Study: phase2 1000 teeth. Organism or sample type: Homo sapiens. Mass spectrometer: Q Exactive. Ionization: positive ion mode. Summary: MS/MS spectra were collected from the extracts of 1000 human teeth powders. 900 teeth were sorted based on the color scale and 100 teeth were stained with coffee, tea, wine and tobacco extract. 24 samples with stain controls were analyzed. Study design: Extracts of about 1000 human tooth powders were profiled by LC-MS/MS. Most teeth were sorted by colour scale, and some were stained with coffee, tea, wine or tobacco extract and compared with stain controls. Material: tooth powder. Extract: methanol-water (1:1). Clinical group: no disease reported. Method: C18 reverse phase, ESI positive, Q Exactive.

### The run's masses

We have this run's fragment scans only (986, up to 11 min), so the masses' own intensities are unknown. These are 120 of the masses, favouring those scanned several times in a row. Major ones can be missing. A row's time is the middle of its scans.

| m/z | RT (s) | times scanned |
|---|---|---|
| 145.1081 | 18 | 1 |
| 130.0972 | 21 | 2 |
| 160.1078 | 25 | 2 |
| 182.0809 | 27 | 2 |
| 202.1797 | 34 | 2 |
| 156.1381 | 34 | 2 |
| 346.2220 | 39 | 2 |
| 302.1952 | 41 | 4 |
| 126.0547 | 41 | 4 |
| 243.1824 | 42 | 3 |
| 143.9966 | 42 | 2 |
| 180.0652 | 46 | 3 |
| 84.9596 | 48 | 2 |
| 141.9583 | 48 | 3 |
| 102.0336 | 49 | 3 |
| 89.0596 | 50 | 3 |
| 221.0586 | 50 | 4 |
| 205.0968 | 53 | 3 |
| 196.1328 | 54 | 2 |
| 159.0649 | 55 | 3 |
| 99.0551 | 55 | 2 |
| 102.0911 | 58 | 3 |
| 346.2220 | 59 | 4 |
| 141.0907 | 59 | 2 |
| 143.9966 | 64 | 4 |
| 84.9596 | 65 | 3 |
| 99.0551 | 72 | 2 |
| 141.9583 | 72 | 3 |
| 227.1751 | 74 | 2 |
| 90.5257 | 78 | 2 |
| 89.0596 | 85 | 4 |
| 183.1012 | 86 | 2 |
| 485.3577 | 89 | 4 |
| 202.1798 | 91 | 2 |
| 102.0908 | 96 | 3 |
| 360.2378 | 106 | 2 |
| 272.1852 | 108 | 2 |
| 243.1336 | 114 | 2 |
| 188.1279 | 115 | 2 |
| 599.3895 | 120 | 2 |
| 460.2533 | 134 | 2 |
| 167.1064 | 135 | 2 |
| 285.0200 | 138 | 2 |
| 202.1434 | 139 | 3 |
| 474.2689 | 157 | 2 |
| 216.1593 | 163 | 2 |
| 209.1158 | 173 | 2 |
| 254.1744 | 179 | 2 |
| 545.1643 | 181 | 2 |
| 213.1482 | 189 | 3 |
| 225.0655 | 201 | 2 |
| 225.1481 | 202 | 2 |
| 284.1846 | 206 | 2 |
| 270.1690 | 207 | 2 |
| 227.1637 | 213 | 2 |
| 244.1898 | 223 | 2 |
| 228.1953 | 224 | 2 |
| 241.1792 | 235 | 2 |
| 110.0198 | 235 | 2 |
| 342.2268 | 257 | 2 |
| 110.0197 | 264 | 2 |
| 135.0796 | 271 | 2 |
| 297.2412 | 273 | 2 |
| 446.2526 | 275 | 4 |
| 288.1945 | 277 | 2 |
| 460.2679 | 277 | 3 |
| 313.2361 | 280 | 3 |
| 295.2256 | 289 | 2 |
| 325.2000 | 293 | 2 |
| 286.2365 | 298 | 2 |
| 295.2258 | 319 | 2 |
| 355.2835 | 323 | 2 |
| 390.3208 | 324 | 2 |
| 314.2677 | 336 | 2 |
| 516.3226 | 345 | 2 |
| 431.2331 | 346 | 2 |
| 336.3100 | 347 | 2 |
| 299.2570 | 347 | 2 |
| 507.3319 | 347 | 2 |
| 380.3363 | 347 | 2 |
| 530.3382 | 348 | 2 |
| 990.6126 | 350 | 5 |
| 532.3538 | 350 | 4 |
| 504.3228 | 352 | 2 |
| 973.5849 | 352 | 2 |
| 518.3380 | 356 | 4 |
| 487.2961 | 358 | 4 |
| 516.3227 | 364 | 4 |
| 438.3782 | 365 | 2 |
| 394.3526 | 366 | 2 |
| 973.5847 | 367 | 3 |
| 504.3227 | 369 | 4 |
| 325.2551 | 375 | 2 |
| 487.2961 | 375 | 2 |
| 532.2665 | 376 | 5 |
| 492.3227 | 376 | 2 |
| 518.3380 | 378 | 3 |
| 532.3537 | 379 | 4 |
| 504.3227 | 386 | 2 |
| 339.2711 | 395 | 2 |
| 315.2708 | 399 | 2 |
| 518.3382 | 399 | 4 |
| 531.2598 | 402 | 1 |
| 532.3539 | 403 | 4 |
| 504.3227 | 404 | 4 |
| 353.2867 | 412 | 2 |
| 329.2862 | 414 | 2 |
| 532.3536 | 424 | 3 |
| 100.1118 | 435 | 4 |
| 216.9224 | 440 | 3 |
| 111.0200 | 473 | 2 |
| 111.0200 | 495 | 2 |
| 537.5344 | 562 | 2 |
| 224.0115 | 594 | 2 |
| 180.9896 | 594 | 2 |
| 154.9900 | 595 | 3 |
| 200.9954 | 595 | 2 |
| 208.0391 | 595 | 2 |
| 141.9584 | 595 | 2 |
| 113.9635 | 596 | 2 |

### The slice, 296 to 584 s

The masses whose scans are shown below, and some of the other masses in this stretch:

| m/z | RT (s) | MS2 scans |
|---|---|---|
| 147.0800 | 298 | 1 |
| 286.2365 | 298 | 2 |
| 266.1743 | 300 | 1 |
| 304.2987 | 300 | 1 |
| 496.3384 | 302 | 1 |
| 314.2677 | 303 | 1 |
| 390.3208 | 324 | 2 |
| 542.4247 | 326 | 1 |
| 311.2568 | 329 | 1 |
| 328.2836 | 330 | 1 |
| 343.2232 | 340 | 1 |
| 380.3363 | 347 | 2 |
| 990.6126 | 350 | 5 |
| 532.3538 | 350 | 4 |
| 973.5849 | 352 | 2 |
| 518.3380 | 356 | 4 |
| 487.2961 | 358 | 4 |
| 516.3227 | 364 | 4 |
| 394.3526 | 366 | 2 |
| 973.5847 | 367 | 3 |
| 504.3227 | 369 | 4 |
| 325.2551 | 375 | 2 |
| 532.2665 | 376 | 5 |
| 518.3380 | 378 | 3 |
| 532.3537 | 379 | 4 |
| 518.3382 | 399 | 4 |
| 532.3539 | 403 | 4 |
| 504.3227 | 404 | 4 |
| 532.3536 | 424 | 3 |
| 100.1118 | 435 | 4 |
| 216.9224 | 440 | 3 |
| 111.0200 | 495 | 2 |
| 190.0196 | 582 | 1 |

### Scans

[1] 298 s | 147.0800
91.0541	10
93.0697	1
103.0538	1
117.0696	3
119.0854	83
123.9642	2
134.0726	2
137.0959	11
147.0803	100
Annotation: Ion formula C10H11O+; adduct and structure open. (p = 1.00). Class: Benzene and substituted derivatives.
Fragment ions:
m/z 147.0803 precursor
m/z 119.0854 C9H11+ (loss of CO)
m/z 91.0541 C7H7+ (loss of C3H4O)

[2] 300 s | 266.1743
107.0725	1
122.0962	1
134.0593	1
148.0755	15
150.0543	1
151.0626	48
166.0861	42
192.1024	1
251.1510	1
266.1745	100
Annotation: C15H24NO3+; most likely C15H23NO3 as [M+H]+. No structure assigned. (p = 1.00). Class: Benzene and substituted derivatives.
Possible structures for C15H23NO3 [M+H]+ (probability):
46% 2-butoxyethyl 4-(dimethylamino)benzoate, CCCCOCCOC(=O)c1ccc(N(C)C)cc1
23% 6-hydroxyhexyl 4-(dimethylamino)benzoate, CN(C)c1ccc(C(=O)OCCCCCCO)cc1
31% something else
Fragment ions:
m/z 266.1745 precursor
m/z 166.0861 C9H12NO2+
m/z 151.0626 C8H9NO2+•
m/z 148.0755 C9H10NO+

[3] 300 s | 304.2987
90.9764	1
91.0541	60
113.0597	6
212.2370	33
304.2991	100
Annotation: [M]+ of C21H38N: Benzododecinium, CCCCCCCCCCCC[N+](C)(C)Cc1ccccc1, or an isomer much like it. (p = 0.97). Class: Benzene and substituted derivatives.
Fragment ions:
m/z 304.2991 precursor
m/z 212.2370 C14H30N+ (loss of C7H8)
m/z 91.0541 C7H7+

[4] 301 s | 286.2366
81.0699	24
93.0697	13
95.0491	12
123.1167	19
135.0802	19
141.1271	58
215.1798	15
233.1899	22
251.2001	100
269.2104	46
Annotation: C16H32NO3+; most likely C16H28O3 as [M+NH4]+. No structure assigned. (p = 0.97).
Fragment ions:
m/z 269.2104 C16H29O3+ (loss of NH3)
m/z 251.2001 C16H27O2+ (loss of H2O + NH3)
m/z 233.1899 C16H25O+ (loss of 2 H2O + NH3)
m/z 215.1798 C16H23+
m/z 141.1271 C9H17O+
m/z 135.0802 C9H11O+
m/z 123.1167 C9H15+
m/z 95.0491 C6H7O+
m/z 93.0697 C7H9+
m/z 81.0699 C6H9+

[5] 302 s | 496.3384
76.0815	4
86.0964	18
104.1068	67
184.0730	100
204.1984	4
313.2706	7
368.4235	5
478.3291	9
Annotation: LPC 16:0, C24H50NO7P, [M+H]+; lysophosphatidylcholine by its class-specific fragments.
Fragment ions:
m/z 478.3291 C24H49NO6P+ (loss of H2O)
m/z 184.0730 C5H15NO4P+
m/z 104.1068 C5H14NO+
m/z 86.0964 C5H12N+

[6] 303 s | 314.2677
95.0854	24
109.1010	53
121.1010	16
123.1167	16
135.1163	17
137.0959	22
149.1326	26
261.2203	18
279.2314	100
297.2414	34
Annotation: Ion formula C18H36NO3+; adduct and structure open. (p = 1.00).
Fragment ions:
m/z 297.2414 C18H33O3+ (loss of NH3)
m/z 279.2314 C18H31O2+ (loss of H2O + NH3)
m/z 261.2203 C18H29O+ (loss of 2 H2O + NH3)
m/z 149.1326 C11H17+
m/z 137.0959 C9H13O+
m/z 135.1163 C10H15+
m/z 123.1167 C9H15+
m/z 121.1010 C9H13+
m/z 109.1010 C8H13+
m/z 95.0854 C7H11+

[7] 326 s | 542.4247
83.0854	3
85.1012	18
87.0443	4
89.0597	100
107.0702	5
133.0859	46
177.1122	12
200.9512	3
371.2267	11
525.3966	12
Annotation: C27H60NO9+; most likely C27H56O9 as [M+NH4]+. No structure assigned. (p = 0.96). Class: Organooxygen compounds.
Possible structures for C27H56O9 [M+NH4]+ (probability):
18% CCCCCCCCCCCOCCOCCOCCOCCOCCOCCOCCOCCO
10% CCCCCCCCCC(C)OCCOCCOCCOCCOCCOCCOCCOCCO (in silico)
4% CCCCCCCCC(CC)OCCOCCOCCOCCOCCOCCOCCOCCO (in silico)
68% something else
Fragment ions:
m/z 371.2267 C16H35O9+
m/z 177.1122 C8H17O4+
m/z 133.0859 C6H13O3+
m/z 107.0702 C4H11O3+
m/z 89.0597 C4H9O2+
m/z 85.1012 C6H13+

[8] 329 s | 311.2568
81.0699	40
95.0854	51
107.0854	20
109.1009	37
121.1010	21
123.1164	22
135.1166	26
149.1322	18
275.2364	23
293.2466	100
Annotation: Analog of FA 18:2;O; mass difference +14.0157, +CH2. 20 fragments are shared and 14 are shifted. Formula C19H34O3, [M+H]+. Reads as one more CH2 (methylated form or homolog). Treat the relationship as a lead only.
Fragment ions:
m/z 293.2466 C19H33O2+ (loss of H2O)
m/z 275.2364 C19H31O+ (loss of 2 H2O)
m/z 149.1322 C11H17+
m/z 135.1166 C10H15+
m/z 123.1164 C9H15+
m/z 121.1010 C9H13+
m/z 109.1009 C8H13+
m/z 107.0854 C8H11+
m/z 95.0854 C7H11+
m/z 81.0699 C6H9+

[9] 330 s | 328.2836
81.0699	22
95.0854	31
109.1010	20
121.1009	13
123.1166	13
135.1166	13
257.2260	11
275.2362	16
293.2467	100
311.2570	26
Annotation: Elutes with scan 8, and together they fit one molecule, C19H34O3, as [M+H]+ there and [M+NH4]+ here. A weak lead: FA 19:2;O, C19H34O3, [M+NH4]+. (p = 0.51).
Fragment ions:
m/z 311.2570 C19H35O3+ (loss of NH3)
m/z 293.2467 C19H33O2+ (loss of H2O + NH3)
m/z 275.2362 C19H31O+ (loss of 2 H2O + NH3)
m/z 257.2260 C19H29+
m/z 135.1166 C10H15+
m/z 123.1166 C9H15+
m/z 121.1009 C9H13+
m/z 109.1010 C8H13+
m/z 95.0854 C7H11+
m/z 81.0699 C6H9+

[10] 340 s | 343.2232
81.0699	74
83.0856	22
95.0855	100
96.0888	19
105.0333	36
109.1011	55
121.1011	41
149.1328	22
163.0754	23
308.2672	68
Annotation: Ion formula C20H32NaO3+; adduct and structure open. Another ion of the same compound would help confirm this. (p = 0.95).
Fragment ions:
m/z 163.0754 C10H11O2+
m/z 149.1328 C11H17+
m/z 121.1011 C9H13+
m/z 109.1011 C8H13+
m/z 105.0333 C7H5O+
m/z 95.0855 C7H11+
m/z 83.0856 C6H11+
m/z 81.0699 C6H9+

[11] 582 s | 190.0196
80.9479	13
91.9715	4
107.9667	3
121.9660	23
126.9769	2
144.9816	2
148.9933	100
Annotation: Tentative formulas, best first: C6H9ClN3S+ 0.18.

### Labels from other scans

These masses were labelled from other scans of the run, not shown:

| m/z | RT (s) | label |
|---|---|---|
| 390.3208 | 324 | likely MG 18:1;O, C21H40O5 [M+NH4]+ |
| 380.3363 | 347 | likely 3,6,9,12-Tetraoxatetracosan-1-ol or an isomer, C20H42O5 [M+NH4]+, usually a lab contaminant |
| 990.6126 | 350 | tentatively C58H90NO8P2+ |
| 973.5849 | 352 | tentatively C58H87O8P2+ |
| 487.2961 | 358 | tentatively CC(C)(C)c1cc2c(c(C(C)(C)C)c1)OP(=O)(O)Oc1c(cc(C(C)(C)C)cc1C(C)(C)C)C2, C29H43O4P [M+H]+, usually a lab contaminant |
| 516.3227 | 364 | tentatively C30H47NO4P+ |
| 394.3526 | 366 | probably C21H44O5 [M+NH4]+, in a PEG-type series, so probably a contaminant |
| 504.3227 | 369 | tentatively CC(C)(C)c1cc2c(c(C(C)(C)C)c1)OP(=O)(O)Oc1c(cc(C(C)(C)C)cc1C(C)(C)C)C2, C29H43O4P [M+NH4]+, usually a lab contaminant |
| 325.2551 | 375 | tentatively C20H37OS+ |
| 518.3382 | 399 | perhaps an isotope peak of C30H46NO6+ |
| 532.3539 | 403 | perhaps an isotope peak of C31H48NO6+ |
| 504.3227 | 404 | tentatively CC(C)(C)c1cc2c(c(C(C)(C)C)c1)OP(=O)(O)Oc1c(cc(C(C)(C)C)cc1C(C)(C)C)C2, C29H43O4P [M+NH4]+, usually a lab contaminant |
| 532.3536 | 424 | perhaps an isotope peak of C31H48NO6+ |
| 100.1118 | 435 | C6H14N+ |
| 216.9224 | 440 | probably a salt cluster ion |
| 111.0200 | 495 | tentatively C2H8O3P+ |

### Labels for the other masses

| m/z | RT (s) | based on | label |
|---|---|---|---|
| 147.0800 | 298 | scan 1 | C10H11O+ |
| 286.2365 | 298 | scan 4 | probably C16H28O3 [M+NH4]+ |
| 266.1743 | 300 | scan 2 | probably C15H23NO3 [M+H]+ |
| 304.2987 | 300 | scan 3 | Benzododecinium or an isomer, C21H38N [M]+, usually a lab contaminant |
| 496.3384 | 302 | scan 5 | LPC 16:0, C24H50NO7P [M+H]+ |
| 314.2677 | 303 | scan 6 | C18H36NO3+ |
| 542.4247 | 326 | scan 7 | probably C27H56O9 [M+NH4]+ |
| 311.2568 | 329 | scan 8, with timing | probably [M+H]+ of the molecule that gives 328.2836 (tentatively FA 19:2;O) |
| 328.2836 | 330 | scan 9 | tentatively FA 19:2;O, C19H34O3 [M+NH4]+ |
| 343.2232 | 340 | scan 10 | probably C20H32NaO3+ |
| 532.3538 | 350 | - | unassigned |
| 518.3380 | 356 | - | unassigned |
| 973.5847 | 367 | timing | probably [2M+H]+ of the molecule that gives 504.3227 (C29H43O4P), usually a lab contaminant |
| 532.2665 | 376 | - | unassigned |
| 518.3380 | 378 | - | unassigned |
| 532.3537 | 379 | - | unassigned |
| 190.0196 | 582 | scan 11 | unassigned |

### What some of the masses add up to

- At 330 s, 2 masses probably come from one molecule, tentatively FA 19:2;O (C19H34O3): 328.2836 [M+NH4]+ and 311.2568 [M+H]+.
- At 369 s, 2 masses probably come from one molecule, tentatively CC(C)(C)c1cc2c(c(C(C)(C)C)c1)OP(=O)(O)Oc1c(cc(C(C)(C)C)cc1C(C)(C)C)C2 (C29H43O4P), usually a lab contaminant: 504.3227 [M+NH4]+ and 973.5847 [2M+H]+.